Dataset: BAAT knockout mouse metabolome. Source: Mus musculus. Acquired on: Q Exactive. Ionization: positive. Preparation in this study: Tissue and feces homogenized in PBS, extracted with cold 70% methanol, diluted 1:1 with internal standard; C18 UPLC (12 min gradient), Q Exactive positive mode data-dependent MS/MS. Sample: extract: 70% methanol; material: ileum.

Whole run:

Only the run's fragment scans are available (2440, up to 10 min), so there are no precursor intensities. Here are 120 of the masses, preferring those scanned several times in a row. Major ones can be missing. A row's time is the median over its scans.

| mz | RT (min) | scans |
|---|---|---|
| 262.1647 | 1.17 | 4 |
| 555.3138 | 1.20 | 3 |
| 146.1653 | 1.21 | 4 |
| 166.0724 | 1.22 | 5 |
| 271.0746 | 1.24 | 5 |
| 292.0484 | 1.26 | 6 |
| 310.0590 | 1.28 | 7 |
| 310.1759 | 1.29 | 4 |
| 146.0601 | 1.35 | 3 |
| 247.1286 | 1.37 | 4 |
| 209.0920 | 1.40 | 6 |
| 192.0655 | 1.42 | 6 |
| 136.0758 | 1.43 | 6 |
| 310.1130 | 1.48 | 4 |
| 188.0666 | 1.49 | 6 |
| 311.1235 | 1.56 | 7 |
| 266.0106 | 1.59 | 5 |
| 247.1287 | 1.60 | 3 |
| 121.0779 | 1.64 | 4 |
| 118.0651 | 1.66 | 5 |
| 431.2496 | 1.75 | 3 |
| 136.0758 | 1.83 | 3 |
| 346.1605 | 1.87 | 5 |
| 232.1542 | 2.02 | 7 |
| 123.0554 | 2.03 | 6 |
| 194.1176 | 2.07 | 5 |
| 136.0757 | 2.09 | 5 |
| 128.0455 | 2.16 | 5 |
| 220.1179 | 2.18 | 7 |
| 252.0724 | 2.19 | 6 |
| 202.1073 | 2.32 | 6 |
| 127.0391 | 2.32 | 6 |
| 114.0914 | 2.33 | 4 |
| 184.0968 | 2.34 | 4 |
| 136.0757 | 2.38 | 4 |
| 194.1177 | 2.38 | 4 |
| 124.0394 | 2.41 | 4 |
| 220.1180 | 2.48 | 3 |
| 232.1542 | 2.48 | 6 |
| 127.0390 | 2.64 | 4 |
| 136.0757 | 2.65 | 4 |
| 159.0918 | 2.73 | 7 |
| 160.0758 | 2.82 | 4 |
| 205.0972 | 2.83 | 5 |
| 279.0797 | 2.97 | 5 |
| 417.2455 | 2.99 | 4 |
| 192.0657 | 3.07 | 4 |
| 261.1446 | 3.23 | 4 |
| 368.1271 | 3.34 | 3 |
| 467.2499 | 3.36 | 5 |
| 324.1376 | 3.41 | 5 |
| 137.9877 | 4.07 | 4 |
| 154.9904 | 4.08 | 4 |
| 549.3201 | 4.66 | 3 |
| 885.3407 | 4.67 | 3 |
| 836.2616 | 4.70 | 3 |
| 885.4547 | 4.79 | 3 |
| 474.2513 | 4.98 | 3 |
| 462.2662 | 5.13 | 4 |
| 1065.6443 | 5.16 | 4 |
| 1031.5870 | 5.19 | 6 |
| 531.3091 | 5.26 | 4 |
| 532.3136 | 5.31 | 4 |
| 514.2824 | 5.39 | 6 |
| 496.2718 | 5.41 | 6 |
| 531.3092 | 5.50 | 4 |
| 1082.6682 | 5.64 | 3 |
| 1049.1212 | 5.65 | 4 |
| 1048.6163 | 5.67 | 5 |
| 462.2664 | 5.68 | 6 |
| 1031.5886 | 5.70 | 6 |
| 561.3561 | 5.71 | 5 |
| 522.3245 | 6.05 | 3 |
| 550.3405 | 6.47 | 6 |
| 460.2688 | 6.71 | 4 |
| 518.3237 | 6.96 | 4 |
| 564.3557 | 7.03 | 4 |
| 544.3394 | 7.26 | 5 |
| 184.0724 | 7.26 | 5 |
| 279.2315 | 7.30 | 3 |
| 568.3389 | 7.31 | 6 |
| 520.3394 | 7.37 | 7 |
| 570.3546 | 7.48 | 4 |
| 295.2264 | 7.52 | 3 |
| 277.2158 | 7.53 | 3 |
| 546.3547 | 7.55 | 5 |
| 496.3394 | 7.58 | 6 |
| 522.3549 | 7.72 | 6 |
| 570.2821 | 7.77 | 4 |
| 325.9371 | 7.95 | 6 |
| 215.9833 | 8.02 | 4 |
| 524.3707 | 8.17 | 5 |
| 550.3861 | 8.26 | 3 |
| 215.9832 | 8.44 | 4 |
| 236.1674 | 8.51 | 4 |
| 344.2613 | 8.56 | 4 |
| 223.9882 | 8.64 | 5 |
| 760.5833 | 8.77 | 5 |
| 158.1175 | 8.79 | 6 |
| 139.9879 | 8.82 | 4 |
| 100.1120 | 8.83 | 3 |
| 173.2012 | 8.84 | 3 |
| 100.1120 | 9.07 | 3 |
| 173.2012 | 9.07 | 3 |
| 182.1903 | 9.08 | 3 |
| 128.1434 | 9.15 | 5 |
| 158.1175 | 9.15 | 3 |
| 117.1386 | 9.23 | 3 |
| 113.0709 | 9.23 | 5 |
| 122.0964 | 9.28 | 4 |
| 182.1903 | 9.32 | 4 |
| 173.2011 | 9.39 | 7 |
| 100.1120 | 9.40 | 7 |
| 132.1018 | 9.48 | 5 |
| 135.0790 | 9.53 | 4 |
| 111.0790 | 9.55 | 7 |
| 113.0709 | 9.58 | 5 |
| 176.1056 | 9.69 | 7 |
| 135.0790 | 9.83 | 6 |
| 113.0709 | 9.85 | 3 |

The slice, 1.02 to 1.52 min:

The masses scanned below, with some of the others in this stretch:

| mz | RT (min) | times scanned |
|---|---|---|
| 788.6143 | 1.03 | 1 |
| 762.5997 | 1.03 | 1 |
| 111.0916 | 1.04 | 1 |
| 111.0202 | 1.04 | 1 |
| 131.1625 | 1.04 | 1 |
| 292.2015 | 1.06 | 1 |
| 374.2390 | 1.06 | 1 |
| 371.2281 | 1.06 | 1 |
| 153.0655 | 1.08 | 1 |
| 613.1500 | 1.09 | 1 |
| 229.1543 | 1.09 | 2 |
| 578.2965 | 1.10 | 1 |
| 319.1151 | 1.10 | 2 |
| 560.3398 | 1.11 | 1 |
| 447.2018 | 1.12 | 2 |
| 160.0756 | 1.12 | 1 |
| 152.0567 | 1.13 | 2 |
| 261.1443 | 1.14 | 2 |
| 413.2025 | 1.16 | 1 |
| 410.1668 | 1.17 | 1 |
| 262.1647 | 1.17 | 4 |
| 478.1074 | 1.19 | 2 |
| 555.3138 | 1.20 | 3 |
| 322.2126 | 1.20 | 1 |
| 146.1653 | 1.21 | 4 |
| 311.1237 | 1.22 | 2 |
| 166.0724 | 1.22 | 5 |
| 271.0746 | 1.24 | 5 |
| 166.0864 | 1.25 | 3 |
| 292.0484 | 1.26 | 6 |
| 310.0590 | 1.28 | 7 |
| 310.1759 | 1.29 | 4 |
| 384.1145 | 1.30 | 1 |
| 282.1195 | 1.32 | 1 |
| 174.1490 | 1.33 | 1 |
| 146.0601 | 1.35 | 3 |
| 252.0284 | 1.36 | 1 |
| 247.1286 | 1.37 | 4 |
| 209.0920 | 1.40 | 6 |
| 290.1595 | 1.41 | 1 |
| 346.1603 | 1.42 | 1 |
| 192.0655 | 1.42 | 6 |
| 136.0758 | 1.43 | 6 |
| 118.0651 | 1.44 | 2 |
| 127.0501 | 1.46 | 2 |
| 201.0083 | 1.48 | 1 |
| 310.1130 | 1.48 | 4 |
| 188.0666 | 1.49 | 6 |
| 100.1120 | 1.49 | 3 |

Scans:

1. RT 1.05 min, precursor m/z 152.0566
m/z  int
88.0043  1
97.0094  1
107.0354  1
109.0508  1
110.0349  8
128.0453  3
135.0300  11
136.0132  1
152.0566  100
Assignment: The ion is C5H6N5O+. (p = 1.00) Class: Imidazopyrimidines.

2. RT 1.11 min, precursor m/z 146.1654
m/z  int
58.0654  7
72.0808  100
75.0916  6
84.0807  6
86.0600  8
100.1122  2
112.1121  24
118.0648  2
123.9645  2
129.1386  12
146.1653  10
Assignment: Losses: H3N (ammonia) to 129.1386. Level 2: spermidine | C7H19N3 | [M+H]+ | NCCCCNCCCN Stereochemistry is not determined. Class: Organonitrogen compounds.

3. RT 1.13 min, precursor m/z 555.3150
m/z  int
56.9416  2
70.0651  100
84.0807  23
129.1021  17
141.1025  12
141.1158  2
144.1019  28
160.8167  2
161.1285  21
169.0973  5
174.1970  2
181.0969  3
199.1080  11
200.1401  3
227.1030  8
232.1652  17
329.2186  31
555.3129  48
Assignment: Fragments: 329.2186 C15H29N4O4+, 161.1285 C7H17N2O2+, 144.1019 C7H14NO2+, 129.1021 C6H13N2O+, 84.0807 C5H10N+, 70.0651 C4H8N+. Likely formula C25H42N6O8 ([M+H]+, ion C25H43N6O8+). (p = 0.99). Class: Polypeptides.
Possible structures for C25H42N6O8 [M+H]+ (probability): 12% COC(=O)C(CCCCN)NC(=O)C(C)NC(=O)C1CCCN1C(=O)C(CCC(=O)O)NC(=O)C1CCCN1 (in silico); 88% not listed

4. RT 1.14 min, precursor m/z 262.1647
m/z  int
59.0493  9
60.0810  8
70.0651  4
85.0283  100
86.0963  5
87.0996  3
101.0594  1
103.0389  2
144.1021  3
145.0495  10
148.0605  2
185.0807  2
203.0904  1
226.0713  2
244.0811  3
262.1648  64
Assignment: [M+H]+ of CAR 5:0;O, C12H23NO5 (rule-based lipid annotation).

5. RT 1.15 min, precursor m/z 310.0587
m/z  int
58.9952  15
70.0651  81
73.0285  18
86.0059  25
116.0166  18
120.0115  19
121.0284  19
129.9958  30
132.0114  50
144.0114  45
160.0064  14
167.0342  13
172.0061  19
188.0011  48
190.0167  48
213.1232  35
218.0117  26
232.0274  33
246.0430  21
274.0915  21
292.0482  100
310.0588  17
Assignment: Peaks explained: 292.0482 C10H14NO7S+, 188.0011 C6H6NO4S+, 132.0114 C4H6NO2S+, 70.0651 C4H8N+. Likely formula C10H15NO8S ([M+H]+, ion C10H16NO8S+). (p = 0.95) Class: Carboxylic acids and derivatives.

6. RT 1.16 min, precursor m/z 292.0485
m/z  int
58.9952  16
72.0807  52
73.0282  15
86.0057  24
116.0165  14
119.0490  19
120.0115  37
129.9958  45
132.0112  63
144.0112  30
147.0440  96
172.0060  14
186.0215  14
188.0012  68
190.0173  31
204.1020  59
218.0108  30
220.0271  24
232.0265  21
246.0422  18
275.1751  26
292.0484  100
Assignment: Elutes with scan 5, and the two masses fit one molecule, C10H15NO8S, as [M+H]+ there and [M+H-H2O]+ here. That would make the ion C10H14NO7S+.

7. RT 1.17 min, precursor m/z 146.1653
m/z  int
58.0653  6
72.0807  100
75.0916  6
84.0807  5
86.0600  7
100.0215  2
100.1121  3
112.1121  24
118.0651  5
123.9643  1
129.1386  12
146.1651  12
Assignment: Neutral formula C7H19N3 ([M+H]+); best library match spermidine, SMILES NCCCCNCCCN. Regioisomers cannot be ruled out by MS2. (Organic nitrogen compounds > Organonitrogen compounds)

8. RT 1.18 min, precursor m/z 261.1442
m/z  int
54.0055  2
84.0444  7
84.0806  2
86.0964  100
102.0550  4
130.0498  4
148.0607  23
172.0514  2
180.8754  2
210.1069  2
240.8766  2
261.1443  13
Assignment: Fragments: 148.0607 C5H10NO4+, 86.0964 C5H12N+. C11H20N2O5, [M+H]+: Leu-Glu or an isomer (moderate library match). CC(C)CC(N)C(=O)NC(CCC(=O)O)C(=O)O Could also be Isoleucylglutamate (CCC(C)C(N)C(=O)NC(CCC(=O)O)C(=O)O). Belongs to Organic acids and derivatives > Carboxylic acids and derivatives.

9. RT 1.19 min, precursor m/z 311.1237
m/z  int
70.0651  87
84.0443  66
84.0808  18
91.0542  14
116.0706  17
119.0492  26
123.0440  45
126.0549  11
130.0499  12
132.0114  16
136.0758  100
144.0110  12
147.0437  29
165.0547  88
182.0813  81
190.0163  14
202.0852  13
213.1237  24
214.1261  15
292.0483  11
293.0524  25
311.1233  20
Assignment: Assigned ions: 182.0813 C9H12NO3+, 165.0547 C9H9O3+, 136.0758 C8H10NO+. C14H18N2O6, [M+H]+: Glutamyltyrosine or an isomer (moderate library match). NC(CCC(=O)NC(Cc1ccc(O)cc1)C(=O)O)C(=O)O. (Organic acids and derivatives > Carboxylic acids and derivatives)

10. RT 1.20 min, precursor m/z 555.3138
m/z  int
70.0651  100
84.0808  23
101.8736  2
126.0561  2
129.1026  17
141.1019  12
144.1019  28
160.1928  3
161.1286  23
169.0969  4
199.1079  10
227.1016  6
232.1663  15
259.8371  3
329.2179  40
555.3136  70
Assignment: Likely formula C25H42N6O8 ([M+H]+, ion C25H43N6O8+). (p = 0.99). Class: Polypeptides.
Possible structures for C25H42N6O8 [M+H]+ (probability): 12% COC(=O)C(CCCCN)NC(=O)C(C)NC(=O)C1CCCN1C(=O)C(CCC(=O)O)NC(=O)C1CCCN1 (in silico); 88% not listed

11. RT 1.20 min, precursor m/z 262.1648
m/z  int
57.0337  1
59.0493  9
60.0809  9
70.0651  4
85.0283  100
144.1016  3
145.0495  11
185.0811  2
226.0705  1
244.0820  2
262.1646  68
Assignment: Assigned product ions: 145.0495 C6H9O4+, 85.0283 C4H5O2+, 59.0493 C3H7O+. Fragments are those of a acylcarnitine. Mass fits CAR 5:0;O, C12H23NO5, as [M+H]+. The places of the oxygens and of any double bond are not determined.

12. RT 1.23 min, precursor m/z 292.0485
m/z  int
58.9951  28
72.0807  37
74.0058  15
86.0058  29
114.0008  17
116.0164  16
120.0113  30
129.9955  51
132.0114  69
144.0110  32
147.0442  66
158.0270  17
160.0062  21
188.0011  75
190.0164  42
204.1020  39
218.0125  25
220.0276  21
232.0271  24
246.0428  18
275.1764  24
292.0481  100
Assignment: Appears at about the same time as scan 5, and together they fit one molecule, C10H15NO8S, as [M+H]+ there and [M+H-H2O]+ here. So this ion is probably C10H14NO7S+.

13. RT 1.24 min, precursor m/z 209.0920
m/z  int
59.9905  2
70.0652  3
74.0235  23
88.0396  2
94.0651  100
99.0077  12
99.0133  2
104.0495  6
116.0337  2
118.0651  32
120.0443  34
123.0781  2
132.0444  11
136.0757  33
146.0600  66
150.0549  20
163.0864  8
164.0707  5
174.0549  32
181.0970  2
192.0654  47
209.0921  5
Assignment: The precursor loses H3N (ammonia) to 192.0654. Putatively Kynurenine (C10H12N2O3, [M+H]+): Nc1ccccc1C(=O)CC(N)C(=O)O. Belongs to Organooxygen compounds.

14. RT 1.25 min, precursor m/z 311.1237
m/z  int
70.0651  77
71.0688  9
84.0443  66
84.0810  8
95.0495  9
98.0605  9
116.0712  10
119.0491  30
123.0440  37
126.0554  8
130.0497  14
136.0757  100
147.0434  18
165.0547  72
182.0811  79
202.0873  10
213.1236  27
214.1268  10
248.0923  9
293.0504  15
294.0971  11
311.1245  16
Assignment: Assigned product ions: 182.0811 C9H12NO3+, 165.0547 C9H9O3+, 136.0757 C8H10NO+, 123.0440 C7H7O2+, 119.0491 C8H7O+, 84.0443 C4H6NO+. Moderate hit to Glutamyltyrosine, NC(CCC(=O)NC(Cc1ccc(O)cc1)C(=O)O)C(=O)O; C14H18N2O6 as [M+H]+. The formula is firmer than the structure. Compound class: Organic acids and derivatives > Carboxylic acids and derivatives.

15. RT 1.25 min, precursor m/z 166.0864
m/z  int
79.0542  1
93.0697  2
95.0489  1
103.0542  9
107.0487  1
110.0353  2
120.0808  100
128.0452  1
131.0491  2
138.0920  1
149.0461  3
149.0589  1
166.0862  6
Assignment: Neutral formula C9H11NO2 ([M+H]+); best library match Phenylalanine, SMILES NC(Cc1ccccc1)C(=O)O. A positional isomer or stereoisomer could give the same spectrum. Compound class: Organic acids and derivatives / Carboxylic acids and derivatives.

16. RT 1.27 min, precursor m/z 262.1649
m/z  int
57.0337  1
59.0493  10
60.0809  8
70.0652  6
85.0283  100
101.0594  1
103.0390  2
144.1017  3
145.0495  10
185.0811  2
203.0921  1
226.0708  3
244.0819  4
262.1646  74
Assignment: Assigned product ions: 145.0495 C6H9O4+, 85.0283 C4H5O2+, 60.0809 C3H10N+, 59.0493 C3H7O+. Fragments are those of a acylcarnitine. Mass fits CAR 5:0;O, C12H23NO5, as [M+H]+. Only the carbons, unsaturation and extra oxygens of the chain are known.

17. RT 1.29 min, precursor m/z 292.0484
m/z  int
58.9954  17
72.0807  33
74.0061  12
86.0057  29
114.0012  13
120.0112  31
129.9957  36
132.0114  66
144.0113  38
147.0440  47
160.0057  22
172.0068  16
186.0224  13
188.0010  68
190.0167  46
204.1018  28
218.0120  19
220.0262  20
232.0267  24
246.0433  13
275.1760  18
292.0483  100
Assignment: Comes out with scan 5, and together they fit one molecule, C10H15NO8S, as [M+H]+ there and [M+H-H2O]+ here. The ion is then C10H14NO7S+.

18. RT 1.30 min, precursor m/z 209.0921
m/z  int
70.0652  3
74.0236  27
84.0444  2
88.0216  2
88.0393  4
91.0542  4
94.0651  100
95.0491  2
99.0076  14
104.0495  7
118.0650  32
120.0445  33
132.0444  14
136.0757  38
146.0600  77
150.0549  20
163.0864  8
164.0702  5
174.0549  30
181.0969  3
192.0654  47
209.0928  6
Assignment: Losses: H3N (ammonia) to 192.0654. C10H12N2O3, seen as [M+H]+. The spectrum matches Kynurenine, Nc1ccccc1C(=O)CC(N)C(=O)O (MSI level 2). (Organooxygen compounds)

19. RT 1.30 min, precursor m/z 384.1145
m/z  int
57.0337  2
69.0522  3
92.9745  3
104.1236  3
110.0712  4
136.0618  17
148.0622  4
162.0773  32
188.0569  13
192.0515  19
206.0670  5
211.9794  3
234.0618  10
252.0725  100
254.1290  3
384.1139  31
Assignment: Fragments: 252.0725 C9H10N5O4+, 234.0618 C9H8N5O3+, 192.0515 C7H6N5O2+, 188.0569 C8H6N5O+, 162.0773 C7H8N5+, 136.0618 C5H6N5+. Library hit: S-N6-succinyladenosine; C14H17N5O8; [M+H]+; O=C(O)CC(Nc1ncnc2c1ncn2C1OC(CO)C(O)C1O)C(=O)O. (Nucleosides, nucleotides, and analogues / Purine nucleosides)

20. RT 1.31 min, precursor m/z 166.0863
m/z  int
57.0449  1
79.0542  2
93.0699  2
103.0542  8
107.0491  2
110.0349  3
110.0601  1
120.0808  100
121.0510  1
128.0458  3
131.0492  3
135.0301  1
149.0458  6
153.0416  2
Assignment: Losses: CH2O2 (formic acid (or H2O + CO)) to 120.0808. Diagnostic: 120.0808 phenylalanine immonium. Putatively Phenylalanine (C9H11NO2, [M+H]+): NC(Cc1ccccc1)C(=O)O. (Organic acids and derivatives > Carboxylic acids and derivatives)

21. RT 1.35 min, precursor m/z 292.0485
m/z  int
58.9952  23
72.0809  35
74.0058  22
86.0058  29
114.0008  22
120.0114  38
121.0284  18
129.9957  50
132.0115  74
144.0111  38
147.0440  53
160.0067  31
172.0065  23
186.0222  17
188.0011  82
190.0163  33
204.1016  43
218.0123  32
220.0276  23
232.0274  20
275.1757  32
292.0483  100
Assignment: This mass peaks at the same time as that of scan 5, and the two masses fit one molecule, C10H15NO8S, as [M+H]+ there and [M+H-H2O]+ here. The ion is then C10H14NO7S+.

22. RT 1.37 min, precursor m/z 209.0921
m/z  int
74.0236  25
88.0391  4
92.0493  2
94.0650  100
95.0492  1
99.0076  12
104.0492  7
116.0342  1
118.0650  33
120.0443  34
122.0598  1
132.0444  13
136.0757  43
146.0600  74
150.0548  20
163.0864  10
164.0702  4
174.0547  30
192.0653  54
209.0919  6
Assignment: Fragments: 192.0653 C10H10NO3+, 146.0600 C9H8NO+, 136.0757 C8H10NO+, 94.0650 C6H8N+. Level 2: Kynurenine | C10H12N2O3 | [M+H]+ | Nc1ccccc1C(=O)CC(N)C(=O)O Isomers are not excluded. Belongs to Organic oxygen compounds > Organooxygen compounds.

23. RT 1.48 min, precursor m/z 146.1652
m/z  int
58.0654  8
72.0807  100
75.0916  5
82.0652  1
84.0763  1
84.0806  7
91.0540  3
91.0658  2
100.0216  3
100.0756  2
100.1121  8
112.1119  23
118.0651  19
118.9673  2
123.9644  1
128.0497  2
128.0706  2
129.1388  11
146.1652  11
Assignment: Losses: H3N (ammonia) to 129.1388. spermidine, C7H19N3, [M+H]+, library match (level 2). SMILES NCCCCNCCCN. Compound class: Organonitrogen compounds.

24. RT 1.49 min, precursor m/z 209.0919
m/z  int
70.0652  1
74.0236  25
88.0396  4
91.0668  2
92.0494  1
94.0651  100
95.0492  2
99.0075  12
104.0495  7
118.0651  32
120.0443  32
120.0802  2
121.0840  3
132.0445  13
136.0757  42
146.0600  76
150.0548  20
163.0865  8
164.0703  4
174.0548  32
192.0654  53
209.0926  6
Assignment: Neutral losses: H3N (ammonia) to 192.0654. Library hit: Kynurenine; C10H12N2O3; [M+H]+; Nc1ccccc1C(=O)CC(N)C(=O)O. Stereochemistry is not determined. (Organic oxygen compounds > Organooxygen compounds)

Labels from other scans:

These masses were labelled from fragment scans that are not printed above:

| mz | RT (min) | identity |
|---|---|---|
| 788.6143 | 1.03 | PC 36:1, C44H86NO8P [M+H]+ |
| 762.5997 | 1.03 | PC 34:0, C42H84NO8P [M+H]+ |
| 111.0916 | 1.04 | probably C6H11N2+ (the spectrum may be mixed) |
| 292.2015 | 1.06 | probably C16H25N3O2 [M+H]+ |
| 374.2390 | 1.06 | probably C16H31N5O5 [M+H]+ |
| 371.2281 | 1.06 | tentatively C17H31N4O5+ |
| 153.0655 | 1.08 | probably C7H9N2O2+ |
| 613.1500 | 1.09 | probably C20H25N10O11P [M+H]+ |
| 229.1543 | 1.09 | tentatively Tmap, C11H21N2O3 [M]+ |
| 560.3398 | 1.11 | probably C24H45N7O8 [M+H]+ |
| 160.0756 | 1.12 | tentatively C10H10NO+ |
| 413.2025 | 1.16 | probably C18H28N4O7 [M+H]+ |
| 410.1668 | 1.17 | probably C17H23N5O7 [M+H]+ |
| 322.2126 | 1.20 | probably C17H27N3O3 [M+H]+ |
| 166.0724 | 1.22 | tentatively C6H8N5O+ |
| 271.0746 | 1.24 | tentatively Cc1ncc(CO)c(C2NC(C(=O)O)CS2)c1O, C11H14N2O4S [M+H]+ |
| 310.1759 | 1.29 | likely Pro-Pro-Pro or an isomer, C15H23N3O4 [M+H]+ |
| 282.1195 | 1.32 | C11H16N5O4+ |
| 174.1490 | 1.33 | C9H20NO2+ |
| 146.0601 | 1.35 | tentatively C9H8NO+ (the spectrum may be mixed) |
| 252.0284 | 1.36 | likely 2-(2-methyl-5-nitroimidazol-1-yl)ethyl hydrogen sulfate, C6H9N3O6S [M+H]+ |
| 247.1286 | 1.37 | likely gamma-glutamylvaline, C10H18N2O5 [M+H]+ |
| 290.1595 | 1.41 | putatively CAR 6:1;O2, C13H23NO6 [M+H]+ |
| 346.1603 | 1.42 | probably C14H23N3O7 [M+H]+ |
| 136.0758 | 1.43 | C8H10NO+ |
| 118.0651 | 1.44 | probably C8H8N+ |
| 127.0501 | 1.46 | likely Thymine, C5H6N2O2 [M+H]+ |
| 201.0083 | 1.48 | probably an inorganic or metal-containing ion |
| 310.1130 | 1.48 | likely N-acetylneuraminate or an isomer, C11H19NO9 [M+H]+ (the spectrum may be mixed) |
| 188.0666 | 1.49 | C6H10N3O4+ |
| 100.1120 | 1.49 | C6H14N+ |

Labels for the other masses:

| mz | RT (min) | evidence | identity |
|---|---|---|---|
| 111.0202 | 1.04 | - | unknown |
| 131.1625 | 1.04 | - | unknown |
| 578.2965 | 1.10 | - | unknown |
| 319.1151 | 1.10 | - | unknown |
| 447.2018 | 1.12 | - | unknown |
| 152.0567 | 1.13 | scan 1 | C5H6N5O+ |
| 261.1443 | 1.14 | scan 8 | tentatively Leu-Glu or an isomer, C11H20N2O5 [M+H]+ |
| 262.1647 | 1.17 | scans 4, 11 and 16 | CAR 5:0;O, C12H23NO5 [M+H]+ |
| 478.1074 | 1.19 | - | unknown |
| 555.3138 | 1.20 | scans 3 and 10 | probably C25H42N6O8 [M+H]+ |
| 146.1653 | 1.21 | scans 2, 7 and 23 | putatively spermidine, C7H19N3 [M+H]+ |
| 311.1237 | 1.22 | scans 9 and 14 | tentatively Glutamyltyrosine or an isomer, C14H18N2O6 [M+H]+ |
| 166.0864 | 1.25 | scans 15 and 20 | putatively Phenylalanine, C9H11NO2 [M+H]+ |
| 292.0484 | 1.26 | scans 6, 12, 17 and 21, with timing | probably [M+H-H2O]+ of the molecule that gives 310.0590 (C10H15NO8S) |
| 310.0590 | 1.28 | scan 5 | probably C10H15NO8S [M+H]+ |
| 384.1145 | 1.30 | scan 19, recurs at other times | putatively S-N6-succinyladenosine, C14H17N5O8 [M+H]+ (perhaps background, or a peak's tail) |
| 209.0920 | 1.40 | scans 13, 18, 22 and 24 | putatively Kynurenine, C10H12N2O3 [M+H]+ |
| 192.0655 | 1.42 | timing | probably [M+H-NH3]+ of the molecule that gives 209.0920 (putatively Kynurenine) |

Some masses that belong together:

- At 1.28 min, 2 masses probably come from one molecule, C10H15NO8S: 310.0590 [M+H]+ and 292.0484 [M+H-H2O]+.
- At 1.40 min, 2 masses probably come from one molecule, putatively Kynurenine (C10H12N2O3): 209.0920 [M+H]+ and 192.0655 [M+H-NH3]+.